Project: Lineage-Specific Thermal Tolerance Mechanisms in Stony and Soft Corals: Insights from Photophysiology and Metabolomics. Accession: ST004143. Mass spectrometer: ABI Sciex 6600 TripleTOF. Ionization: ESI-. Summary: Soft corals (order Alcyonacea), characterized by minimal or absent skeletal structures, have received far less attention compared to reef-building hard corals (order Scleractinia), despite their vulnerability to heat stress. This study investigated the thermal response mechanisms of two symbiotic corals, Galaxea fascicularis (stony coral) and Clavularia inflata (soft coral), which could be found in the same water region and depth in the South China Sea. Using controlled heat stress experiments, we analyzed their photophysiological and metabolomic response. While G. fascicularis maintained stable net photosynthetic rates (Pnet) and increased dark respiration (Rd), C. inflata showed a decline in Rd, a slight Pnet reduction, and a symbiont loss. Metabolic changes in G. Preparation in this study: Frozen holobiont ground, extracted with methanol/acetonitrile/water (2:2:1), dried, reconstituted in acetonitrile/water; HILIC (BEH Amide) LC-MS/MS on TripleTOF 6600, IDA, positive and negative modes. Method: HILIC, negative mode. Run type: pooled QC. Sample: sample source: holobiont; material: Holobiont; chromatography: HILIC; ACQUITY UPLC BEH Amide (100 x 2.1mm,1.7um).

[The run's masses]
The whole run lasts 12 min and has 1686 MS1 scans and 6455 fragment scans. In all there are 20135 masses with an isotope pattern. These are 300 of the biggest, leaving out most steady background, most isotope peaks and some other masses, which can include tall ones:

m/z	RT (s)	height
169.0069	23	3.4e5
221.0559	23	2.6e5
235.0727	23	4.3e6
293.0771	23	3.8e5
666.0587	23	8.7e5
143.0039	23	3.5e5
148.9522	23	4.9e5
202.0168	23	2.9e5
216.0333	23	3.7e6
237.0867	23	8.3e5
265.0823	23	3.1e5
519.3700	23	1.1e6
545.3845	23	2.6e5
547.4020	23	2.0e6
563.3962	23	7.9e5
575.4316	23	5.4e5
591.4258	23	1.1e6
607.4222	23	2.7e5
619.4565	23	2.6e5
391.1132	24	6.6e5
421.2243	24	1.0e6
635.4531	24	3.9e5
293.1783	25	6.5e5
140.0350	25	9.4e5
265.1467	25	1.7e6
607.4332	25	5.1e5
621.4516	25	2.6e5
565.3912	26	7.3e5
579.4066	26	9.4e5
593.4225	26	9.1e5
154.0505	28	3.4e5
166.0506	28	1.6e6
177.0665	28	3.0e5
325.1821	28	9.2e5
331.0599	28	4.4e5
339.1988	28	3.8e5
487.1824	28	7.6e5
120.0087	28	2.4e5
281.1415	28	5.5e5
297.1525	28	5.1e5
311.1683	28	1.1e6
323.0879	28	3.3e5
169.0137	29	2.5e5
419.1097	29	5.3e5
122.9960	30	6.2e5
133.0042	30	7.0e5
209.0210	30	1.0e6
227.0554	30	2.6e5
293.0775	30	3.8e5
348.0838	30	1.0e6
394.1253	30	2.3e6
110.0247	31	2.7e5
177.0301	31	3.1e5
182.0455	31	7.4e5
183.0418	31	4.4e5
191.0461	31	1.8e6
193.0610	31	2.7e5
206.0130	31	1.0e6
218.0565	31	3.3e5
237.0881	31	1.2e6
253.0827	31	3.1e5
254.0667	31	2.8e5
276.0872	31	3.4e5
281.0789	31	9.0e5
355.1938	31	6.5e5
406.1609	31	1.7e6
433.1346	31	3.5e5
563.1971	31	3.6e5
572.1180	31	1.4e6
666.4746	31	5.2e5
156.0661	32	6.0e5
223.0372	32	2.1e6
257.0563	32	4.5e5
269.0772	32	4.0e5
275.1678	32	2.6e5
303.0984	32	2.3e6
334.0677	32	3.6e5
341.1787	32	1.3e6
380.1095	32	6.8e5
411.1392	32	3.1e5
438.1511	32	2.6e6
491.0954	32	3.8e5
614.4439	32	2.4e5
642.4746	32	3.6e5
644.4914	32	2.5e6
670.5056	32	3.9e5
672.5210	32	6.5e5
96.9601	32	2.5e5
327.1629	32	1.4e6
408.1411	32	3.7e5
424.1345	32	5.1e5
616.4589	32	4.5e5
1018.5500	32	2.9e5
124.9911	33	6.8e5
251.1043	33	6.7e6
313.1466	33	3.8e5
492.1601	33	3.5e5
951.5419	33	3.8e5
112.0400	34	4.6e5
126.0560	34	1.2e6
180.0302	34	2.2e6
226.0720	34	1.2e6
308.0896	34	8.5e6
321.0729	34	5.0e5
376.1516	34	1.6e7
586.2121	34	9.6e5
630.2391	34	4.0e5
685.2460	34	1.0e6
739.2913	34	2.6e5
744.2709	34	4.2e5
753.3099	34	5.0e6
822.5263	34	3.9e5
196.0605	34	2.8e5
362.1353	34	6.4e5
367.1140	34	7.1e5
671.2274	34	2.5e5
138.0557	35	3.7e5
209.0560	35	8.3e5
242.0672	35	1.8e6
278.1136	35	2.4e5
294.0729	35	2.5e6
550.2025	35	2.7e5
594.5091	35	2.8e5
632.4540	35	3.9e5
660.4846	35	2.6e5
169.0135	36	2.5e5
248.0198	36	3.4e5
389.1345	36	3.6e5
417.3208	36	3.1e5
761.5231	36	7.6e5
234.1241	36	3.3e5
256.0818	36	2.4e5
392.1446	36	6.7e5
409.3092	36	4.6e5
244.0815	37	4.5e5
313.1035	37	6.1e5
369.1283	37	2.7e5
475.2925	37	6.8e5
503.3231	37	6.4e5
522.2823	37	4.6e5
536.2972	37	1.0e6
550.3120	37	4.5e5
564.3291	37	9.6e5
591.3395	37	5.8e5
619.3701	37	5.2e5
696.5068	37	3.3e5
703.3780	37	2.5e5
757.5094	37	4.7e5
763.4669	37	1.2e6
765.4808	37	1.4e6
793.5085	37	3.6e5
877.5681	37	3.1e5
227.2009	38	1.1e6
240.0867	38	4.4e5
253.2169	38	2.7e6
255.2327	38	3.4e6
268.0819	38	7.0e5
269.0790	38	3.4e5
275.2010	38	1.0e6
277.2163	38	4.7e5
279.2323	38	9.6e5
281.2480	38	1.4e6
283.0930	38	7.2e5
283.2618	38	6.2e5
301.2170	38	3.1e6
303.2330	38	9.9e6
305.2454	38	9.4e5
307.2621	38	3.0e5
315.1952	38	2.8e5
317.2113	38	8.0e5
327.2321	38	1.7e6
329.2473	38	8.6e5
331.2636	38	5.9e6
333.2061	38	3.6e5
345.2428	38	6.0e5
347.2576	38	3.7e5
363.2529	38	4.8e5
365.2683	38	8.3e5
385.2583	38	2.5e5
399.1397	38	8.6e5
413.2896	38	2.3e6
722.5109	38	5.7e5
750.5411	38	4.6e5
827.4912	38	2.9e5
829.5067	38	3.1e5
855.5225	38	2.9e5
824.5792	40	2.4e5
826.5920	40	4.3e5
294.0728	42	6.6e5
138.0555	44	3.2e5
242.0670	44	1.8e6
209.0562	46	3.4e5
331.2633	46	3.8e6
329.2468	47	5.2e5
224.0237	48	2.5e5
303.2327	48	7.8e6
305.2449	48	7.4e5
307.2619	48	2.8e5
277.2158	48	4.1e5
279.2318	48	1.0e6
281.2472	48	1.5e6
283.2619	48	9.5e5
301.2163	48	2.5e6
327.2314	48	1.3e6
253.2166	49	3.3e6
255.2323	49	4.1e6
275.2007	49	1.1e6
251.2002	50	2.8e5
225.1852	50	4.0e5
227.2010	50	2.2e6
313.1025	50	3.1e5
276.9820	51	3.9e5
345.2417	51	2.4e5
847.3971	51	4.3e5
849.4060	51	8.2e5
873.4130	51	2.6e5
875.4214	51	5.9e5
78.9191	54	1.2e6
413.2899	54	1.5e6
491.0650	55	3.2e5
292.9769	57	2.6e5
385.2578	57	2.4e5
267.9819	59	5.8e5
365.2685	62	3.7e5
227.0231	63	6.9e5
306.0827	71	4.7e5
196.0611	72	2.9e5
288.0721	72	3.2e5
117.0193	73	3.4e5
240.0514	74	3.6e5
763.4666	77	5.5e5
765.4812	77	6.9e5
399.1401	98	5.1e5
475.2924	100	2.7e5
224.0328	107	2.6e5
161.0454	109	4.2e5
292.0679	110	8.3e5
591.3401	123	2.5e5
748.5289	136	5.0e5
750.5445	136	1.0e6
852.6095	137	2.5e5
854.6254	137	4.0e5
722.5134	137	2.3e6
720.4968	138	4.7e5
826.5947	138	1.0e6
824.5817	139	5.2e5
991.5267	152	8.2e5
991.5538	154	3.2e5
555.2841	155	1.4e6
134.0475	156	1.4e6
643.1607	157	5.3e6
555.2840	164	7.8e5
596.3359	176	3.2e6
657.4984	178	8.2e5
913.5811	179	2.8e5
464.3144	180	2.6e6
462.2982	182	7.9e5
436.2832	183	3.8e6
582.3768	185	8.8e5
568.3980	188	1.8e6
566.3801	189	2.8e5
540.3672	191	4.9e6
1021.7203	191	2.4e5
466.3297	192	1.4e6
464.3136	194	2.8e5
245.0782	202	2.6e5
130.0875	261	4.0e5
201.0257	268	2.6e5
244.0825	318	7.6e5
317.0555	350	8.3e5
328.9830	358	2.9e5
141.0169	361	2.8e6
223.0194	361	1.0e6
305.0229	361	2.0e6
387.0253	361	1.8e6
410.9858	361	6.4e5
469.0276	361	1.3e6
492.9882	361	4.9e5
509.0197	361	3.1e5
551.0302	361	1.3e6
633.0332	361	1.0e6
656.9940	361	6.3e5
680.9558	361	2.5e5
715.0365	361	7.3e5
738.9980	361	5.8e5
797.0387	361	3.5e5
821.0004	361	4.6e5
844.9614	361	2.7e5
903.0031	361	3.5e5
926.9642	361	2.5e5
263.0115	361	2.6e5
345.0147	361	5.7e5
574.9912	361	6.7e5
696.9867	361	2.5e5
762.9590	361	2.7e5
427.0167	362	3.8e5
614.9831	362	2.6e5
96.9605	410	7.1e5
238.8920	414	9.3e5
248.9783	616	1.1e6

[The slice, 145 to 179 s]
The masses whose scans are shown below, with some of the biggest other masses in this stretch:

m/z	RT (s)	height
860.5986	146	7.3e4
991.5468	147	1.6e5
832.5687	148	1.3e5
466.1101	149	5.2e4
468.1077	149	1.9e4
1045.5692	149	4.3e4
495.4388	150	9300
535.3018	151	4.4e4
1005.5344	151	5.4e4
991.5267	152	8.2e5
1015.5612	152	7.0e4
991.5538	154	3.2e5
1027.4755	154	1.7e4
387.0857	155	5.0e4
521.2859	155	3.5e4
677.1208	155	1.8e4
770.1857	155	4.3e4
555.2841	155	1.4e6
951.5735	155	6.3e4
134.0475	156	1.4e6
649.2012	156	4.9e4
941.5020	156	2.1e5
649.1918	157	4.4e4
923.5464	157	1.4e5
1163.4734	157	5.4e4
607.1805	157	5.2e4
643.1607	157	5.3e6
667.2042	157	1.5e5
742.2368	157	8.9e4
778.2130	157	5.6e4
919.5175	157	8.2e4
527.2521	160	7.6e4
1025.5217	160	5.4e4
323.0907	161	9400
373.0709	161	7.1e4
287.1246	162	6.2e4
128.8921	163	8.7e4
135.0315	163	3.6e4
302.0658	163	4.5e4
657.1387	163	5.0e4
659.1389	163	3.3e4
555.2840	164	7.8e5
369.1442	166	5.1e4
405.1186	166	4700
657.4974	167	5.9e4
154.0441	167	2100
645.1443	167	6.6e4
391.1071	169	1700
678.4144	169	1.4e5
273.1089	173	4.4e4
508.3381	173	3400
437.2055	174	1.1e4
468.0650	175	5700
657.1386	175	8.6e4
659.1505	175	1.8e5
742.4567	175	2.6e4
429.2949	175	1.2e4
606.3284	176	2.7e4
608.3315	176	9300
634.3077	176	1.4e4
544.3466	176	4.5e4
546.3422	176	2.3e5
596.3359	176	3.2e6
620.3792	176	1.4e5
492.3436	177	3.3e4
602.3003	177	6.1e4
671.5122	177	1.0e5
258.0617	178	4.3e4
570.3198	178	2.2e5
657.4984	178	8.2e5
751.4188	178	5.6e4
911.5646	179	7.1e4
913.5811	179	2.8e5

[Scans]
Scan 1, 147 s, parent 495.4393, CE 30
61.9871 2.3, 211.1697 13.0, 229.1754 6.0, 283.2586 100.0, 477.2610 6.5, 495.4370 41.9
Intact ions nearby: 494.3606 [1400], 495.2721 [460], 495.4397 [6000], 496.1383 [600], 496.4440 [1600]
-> Ion formula C31H59O4-; adduct and structure open. This scan alone may not settle the call. Much of the strong signal is not assigned to this ion.

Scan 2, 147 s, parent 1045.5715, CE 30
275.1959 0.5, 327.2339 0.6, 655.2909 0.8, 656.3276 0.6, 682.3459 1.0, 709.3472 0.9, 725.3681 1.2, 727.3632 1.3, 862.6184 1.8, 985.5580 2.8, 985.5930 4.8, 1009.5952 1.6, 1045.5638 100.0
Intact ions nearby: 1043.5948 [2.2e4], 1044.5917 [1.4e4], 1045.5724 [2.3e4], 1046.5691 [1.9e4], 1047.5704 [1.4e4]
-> Losses from the precursor: HCl to 1009.5952, C2H4O2 to 985.5580.

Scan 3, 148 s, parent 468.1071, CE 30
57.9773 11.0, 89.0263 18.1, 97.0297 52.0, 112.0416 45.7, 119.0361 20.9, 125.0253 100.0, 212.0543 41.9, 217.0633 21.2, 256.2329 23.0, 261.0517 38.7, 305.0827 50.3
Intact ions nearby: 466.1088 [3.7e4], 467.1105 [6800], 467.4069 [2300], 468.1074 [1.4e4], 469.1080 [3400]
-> Formula candidates: C19H22N3O9S- 0.41. Small ions: 125.0253 C6H5O3-, 112.0416 C5H6NO2-.

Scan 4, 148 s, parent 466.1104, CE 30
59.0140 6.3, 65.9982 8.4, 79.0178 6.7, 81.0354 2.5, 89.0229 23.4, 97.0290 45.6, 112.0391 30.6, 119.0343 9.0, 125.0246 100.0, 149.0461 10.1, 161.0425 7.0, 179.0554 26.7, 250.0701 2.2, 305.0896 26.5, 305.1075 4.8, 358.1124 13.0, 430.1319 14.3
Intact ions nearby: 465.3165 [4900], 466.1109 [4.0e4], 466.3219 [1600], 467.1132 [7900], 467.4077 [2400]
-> Formula candidates: C20H24N3O6S2- 0.28. Losses from the precursor: HCl to 430.1319. Small ions: 59.0140 C2H3O2-.

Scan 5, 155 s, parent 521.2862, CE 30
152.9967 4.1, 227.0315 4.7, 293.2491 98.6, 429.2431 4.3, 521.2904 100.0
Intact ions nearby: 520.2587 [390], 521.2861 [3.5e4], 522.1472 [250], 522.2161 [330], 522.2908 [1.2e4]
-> lysophosphatidylglycerol; LPG 19:2; C25H47O9P; [M-H]-.
Peak formulas, by exact mass: m/z 152.9967 C3H6O5P-; m/z 227.0315 C6H12O7P-; m/z 293.2491 C19H33O2-; m/z 429.2431 C22H38O6P- (C3H8O3 lost); m/z 521.2904 C25H46O9P- (precursor)

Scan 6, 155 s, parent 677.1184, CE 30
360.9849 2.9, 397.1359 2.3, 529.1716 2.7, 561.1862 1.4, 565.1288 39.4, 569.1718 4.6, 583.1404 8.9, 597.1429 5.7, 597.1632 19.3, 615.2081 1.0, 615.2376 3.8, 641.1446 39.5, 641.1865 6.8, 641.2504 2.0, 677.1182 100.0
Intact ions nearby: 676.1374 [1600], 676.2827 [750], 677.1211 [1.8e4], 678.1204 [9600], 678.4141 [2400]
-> Formula candidates: C21H38ClO18S2- 0.11. Losses from the precursor: HCl to 641.1446, SO3 to 597.1632.

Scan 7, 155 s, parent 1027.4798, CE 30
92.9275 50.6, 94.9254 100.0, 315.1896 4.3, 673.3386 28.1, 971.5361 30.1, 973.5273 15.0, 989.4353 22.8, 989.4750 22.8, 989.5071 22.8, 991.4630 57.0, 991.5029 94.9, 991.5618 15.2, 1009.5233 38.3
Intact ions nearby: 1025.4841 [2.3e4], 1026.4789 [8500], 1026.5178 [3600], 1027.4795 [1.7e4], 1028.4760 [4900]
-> Losses from the precursor: HCl to 991.5029, 2 H2O to 991.4630.

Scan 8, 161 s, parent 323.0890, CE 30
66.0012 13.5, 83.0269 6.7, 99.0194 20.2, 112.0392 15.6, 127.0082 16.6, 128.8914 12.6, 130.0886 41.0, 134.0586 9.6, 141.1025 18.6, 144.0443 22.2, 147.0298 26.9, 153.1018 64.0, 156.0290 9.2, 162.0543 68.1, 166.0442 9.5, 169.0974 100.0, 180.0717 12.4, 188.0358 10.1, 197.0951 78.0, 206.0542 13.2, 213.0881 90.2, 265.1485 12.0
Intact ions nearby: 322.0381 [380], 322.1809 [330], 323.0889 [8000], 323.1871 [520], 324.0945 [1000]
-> Small ions: 130.0886 C6H12NO2-.

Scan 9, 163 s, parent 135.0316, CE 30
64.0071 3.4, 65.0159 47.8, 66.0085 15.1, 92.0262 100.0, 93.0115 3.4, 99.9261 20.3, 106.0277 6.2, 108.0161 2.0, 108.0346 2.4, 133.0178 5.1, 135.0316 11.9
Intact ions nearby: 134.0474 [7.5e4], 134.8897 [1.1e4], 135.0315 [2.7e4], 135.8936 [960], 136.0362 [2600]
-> Ion formula C5H3N4O-; adduct and structure open. Confidence 1.00. Likely class: Imidazopyrimidines.
Peak formulas, by exact mass: m/z 65.0159 C3HN2- (C2H2N2O lost); m/z 92.0262 C4H2N3- (HNCO lost); m/z 135.0316 C5H3N4O- (precursor)

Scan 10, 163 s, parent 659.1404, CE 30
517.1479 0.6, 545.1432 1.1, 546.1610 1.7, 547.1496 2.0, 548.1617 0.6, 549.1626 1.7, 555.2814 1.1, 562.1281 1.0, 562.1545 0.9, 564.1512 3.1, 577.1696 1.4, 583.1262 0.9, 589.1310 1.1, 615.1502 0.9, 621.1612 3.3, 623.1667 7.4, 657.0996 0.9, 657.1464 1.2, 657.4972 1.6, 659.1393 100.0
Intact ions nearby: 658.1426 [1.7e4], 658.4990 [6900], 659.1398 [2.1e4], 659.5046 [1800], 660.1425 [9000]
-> Losses from the precursor: HCl to 623.1667, CO2 to 615.1502.

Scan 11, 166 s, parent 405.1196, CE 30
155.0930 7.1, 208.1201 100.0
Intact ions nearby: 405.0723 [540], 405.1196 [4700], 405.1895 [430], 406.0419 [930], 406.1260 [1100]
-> Formula candidates: C21H17N4O5- 0.22.

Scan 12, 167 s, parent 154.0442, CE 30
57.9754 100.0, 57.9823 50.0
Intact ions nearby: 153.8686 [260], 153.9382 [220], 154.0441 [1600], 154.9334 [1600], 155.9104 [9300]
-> Likely formula C6H9N3S ([M-H]-, ion C6H8N3S-). This scan alone may not settle the call. Confidence 0.78.
Peak formulas, by exact mass: m/z 57.9754 CNS- (C5H8N2 lost)

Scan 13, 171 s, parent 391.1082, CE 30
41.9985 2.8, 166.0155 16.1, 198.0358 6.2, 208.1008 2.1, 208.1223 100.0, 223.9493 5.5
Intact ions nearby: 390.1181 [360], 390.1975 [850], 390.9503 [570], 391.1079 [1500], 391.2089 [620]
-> Formula candidates: C17H19N4O5S- 0.22. The spectrum may be mixed.

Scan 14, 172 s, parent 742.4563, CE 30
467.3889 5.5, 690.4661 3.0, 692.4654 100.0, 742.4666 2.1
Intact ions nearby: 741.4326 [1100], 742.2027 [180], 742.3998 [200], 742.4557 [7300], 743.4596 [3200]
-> A weak lead: LPC 32:6, C40H70NO7P, [M+Cl]-. Confidence 0.57.

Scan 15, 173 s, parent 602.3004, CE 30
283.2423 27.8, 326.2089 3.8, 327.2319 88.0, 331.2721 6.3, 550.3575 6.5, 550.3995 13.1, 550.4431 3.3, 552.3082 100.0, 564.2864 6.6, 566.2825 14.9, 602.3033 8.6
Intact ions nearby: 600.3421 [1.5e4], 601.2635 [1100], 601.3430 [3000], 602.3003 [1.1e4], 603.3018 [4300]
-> A weak lead: LPC 22:6, C30H50NO7P, [M+Cl]-. Confidence 0.66.
Peak formulas, by exact mass: m/z 283.2423 C21H31-; m/z 564.2864 C27H48ClNO7P- (C3H2 lost); m/z 566.2825 C30H46ClNO5P- (2 H2O lost); m/z 602.3033 C30H50ClNO7P- (precursor)

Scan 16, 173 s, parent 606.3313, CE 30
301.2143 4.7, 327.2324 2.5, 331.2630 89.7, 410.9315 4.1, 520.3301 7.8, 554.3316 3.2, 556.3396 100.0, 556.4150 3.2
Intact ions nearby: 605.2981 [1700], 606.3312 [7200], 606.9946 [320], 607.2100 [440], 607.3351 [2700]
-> Ion formula probably C27H52F3NO8P-. This ion alone may not settle the call.

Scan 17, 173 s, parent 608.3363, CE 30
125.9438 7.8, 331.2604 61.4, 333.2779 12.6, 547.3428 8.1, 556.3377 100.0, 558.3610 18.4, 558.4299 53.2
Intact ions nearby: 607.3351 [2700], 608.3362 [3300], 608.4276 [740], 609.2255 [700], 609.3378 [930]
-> Ion formula probably C32H51NO8P-. This ion alone may not settle the call. Much of the strong signal is not assigned to this ion.

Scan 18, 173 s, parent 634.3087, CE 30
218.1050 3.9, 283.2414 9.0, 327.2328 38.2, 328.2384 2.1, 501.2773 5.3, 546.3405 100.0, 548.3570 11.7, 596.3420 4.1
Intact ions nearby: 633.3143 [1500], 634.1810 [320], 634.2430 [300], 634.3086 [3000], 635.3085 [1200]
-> Formula candidates: C33H50NO7P2- 0.22.

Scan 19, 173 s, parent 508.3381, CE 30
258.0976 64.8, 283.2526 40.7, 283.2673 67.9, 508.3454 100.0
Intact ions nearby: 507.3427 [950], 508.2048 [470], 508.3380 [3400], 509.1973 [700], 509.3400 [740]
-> Ion formula C25H51NO7P-; adduct and structure open. This scan alone may not settle the call.

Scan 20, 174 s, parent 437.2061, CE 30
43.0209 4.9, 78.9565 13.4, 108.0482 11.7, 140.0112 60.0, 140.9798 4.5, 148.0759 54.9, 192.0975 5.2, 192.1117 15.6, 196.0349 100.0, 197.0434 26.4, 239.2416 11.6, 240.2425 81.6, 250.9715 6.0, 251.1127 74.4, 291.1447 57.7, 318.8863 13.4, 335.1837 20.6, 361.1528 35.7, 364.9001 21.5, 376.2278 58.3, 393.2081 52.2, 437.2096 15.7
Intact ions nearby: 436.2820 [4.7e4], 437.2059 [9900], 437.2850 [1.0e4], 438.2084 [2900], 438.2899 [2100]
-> Formula candidates: C17H33N4O7S- 0.09. The spectrum may be mixed.

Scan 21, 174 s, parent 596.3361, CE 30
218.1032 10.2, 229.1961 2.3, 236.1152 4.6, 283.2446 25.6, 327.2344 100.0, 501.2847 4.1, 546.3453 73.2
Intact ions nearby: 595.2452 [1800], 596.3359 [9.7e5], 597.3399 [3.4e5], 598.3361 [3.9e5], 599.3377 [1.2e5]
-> Tentatively LDGCC 22:6, CCC=CCC=CCC=CCC=CCC=CCC=CCCC(=O)OCC(O)COC(OCC[N+](C)(C)C)C(=O)[O-] or a related isomer (C32H51NO7, [M+Cl]-). Confidence 0.52.
Peak formulas, by exact mass: m/z 218.1032 C9H16NO5-; m/z 236.1152 C9H18NO6-; m/z 283.2446 C21H31-; m/z 327.2344 C22H31O2-; m/z 546.3453 C31H48NO7- (CH3Cl lost)

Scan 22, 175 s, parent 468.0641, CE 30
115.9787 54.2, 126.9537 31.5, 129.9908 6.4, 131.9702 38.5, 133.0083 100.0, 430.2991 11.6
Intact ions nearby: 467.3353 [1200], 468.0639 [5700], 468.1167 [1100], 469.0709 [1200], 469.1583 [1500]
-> Unassigned.

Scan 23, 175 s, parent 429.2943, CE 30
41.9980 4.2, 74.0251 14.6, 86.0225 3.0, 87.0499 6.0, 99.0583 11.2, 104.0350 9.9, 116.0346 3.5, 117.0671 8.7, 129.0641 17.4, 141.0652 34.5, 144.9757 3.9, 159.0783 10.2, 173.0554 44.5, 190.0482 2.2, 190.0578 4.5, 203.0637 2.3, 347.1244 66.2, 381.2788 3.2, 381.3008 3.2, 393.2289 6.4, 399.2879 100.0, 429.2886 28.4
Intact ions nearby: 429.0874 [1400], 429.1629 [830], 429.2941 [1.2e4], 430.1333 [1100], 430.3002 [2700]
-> Likely formula C22H42N2O6 ([M-H]-, ion C22H41N2O6-). Confidence 0.94. Likely class: Carboxylic acids and derivatives.
Chance of each structure for C22H42N2O6 [M-H]-: N-3-hydroxy-13-methyl-hexadecanoyl glycyl-serine, CC(C)CCCCCCCCCCCC(O)CC(=O)NCC(=O)NC(CO)C(=O)O, p=24%; CCCCCCCCCCCCCCC(O)CC(=O)NCC(=O)NC(CO)C(=O)O (in silico), p=8%; other, p=68%
Peak formulas, by exact mass: m/z 41.9980 CNO-; m/z 74.0251 C2H4NO2-; m/z 104.0350 C3H6NO3-; m/z 117.0671 C4H9N2O2-; m/z 159.0783 C6H11N2O3-; m/z 173.0554 C6H9N2O4-; m/z 399.2879 C21H39N2O5- (CH2O lost)

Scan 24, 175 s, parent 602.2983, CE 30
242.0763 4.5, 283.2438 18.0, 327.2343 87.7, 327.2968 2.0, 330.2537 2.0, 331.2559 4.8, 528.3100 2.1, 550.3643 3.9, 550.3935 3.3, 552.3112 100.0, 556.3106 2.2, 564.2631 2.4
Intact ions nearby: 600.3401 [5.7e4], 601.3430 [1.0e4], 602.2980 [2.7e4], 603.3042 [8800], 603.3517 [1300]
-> Ion formula probably C30H50ClNO7P-. Confidence 0.84. Likely class: Glycerophospholipids.
Peak formulas, by exact mass: m/z 242.0763 C15H13ClN-; m/z 283.2438 C21H31-; m/z 327.2343 C22H31O2-

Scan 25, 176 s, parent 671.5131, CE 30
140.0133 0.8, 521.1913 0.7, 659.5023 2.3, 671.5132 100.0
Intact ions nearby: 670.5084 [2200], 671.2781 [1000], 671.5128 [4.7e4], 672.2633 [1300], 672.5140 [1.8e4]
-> Ion formula probably C37H72N2O6P-.

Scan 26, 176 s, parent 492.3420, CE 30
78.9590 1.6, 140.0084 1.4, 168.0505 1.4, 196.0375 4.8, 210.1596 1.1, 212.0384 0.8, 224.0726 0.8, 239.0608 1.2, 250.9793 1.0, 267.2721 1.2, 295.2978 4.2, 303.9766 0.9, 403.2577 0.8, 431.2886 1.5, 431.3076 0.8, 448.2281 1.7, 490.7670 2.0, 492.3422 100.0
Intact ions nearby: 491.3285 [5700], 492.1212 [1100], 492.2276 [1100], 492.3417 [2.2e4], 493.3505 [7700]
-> Ion formula C25H51NO6P-; adduct and structure open. This scan alone may not settle the call.

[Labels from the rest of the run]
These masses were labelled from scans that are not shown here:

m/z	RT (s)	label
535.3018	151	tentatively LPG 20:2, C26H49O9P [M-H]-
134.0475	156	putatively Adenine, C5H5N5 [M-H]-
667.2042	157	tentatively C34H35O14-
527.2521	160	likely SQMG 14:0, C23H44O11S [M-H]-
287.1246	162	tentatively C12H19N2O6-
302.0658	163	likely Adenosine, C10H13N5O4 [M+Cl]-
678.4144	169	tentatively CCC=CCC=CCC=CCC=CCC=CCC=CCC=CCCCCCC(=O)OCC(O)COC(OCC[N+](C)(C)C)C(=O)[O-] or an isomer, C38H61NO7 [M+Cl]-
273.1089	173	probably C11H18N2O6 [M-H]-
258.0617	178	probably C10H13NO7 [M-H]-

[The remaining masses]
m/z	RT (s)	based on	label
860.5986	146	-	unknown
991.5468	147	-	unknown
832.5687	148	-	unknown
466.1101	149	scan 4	unknown
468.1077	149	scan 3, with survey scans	probably an isotope peak of 466.1101
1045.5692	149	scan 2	unknown
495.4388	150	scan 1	probably C31H59O4- (the spectrum may be mixed)
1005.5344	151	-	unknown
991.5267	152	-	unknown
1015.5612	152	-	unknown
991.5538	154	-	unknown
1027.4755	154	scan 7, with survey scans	probably an isotope peak of 1025.4832
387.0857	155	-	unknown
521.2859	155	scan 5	LPG 19:2, C25H47O9P [M-H]-
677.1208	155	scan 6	unknown
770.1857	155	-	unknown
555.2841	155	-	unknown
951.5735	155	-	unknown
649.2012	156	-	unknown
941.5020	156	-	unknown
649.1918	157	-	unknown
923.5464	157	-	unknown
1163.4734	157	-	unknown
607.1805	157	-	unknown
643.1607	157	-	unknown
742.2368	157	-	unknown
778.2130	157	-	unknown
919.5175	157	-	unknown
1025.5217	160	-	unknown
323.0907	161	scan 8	unknown
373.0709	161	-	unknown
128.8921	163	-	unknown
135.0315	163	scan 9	C5H3N4O-
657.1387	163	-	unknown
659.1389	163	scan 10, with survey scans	probably an isotope peak of 657.1387
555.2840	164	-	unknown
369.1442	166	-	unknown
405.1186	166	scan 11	unknown
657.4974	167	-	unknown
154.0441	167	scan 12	probably C6H9N3S [M-H]-
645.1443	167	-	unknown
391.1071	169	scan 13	unknown
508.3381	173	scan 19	probably C25H51NO7P-
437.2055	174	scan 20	unknown
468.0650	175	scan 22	unknown
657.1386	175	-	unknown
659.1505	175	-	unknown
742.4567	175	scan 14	tentatively LPC 32:6, C40H70NO7P [M+Cl]-
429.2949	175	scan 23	probably C22H42N2O6 [M-H]-
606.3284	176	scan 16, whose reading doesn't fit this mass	unknown
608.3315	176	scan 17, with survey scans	probably an isotope peak of 606.3284, and not the ion that its scan alone suggests
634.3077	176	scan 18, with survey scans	probably an isotope peak of 632.3107
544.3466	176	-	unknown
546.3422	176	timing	probably an in-source fragment of the molecule that gives 596.3359 (tentatively LDGCC 22:6 or an isomer)
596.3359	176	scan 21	tentatively LDGCC 22:6 or an isomer, C32H51NO7 [M+Cl]-
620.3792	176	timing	probably [M+CH3COO]- of the molecule that gives 596.3359 (tentatively LDGCC 22:6 or an isomer)
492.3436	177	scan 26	probably C25H51NO6P-
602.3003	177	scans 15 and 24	tentatively LPC 22:6, C30H50NO7P [M+Cl]-
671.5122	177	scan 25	tentatively C37H72N2O6P-
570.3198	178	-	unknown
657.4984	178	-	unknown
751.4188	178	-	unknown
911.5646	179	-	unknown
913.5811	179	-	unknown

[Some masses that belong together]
- At 176 s, 3 masses probably come from one molecule, tentatively LDGCC 22:6 or an isomer (C32H51NO7): 596.3359 [M+Cl]-, 620.3792 [M+CH3COO]- and 546.3422 fragment.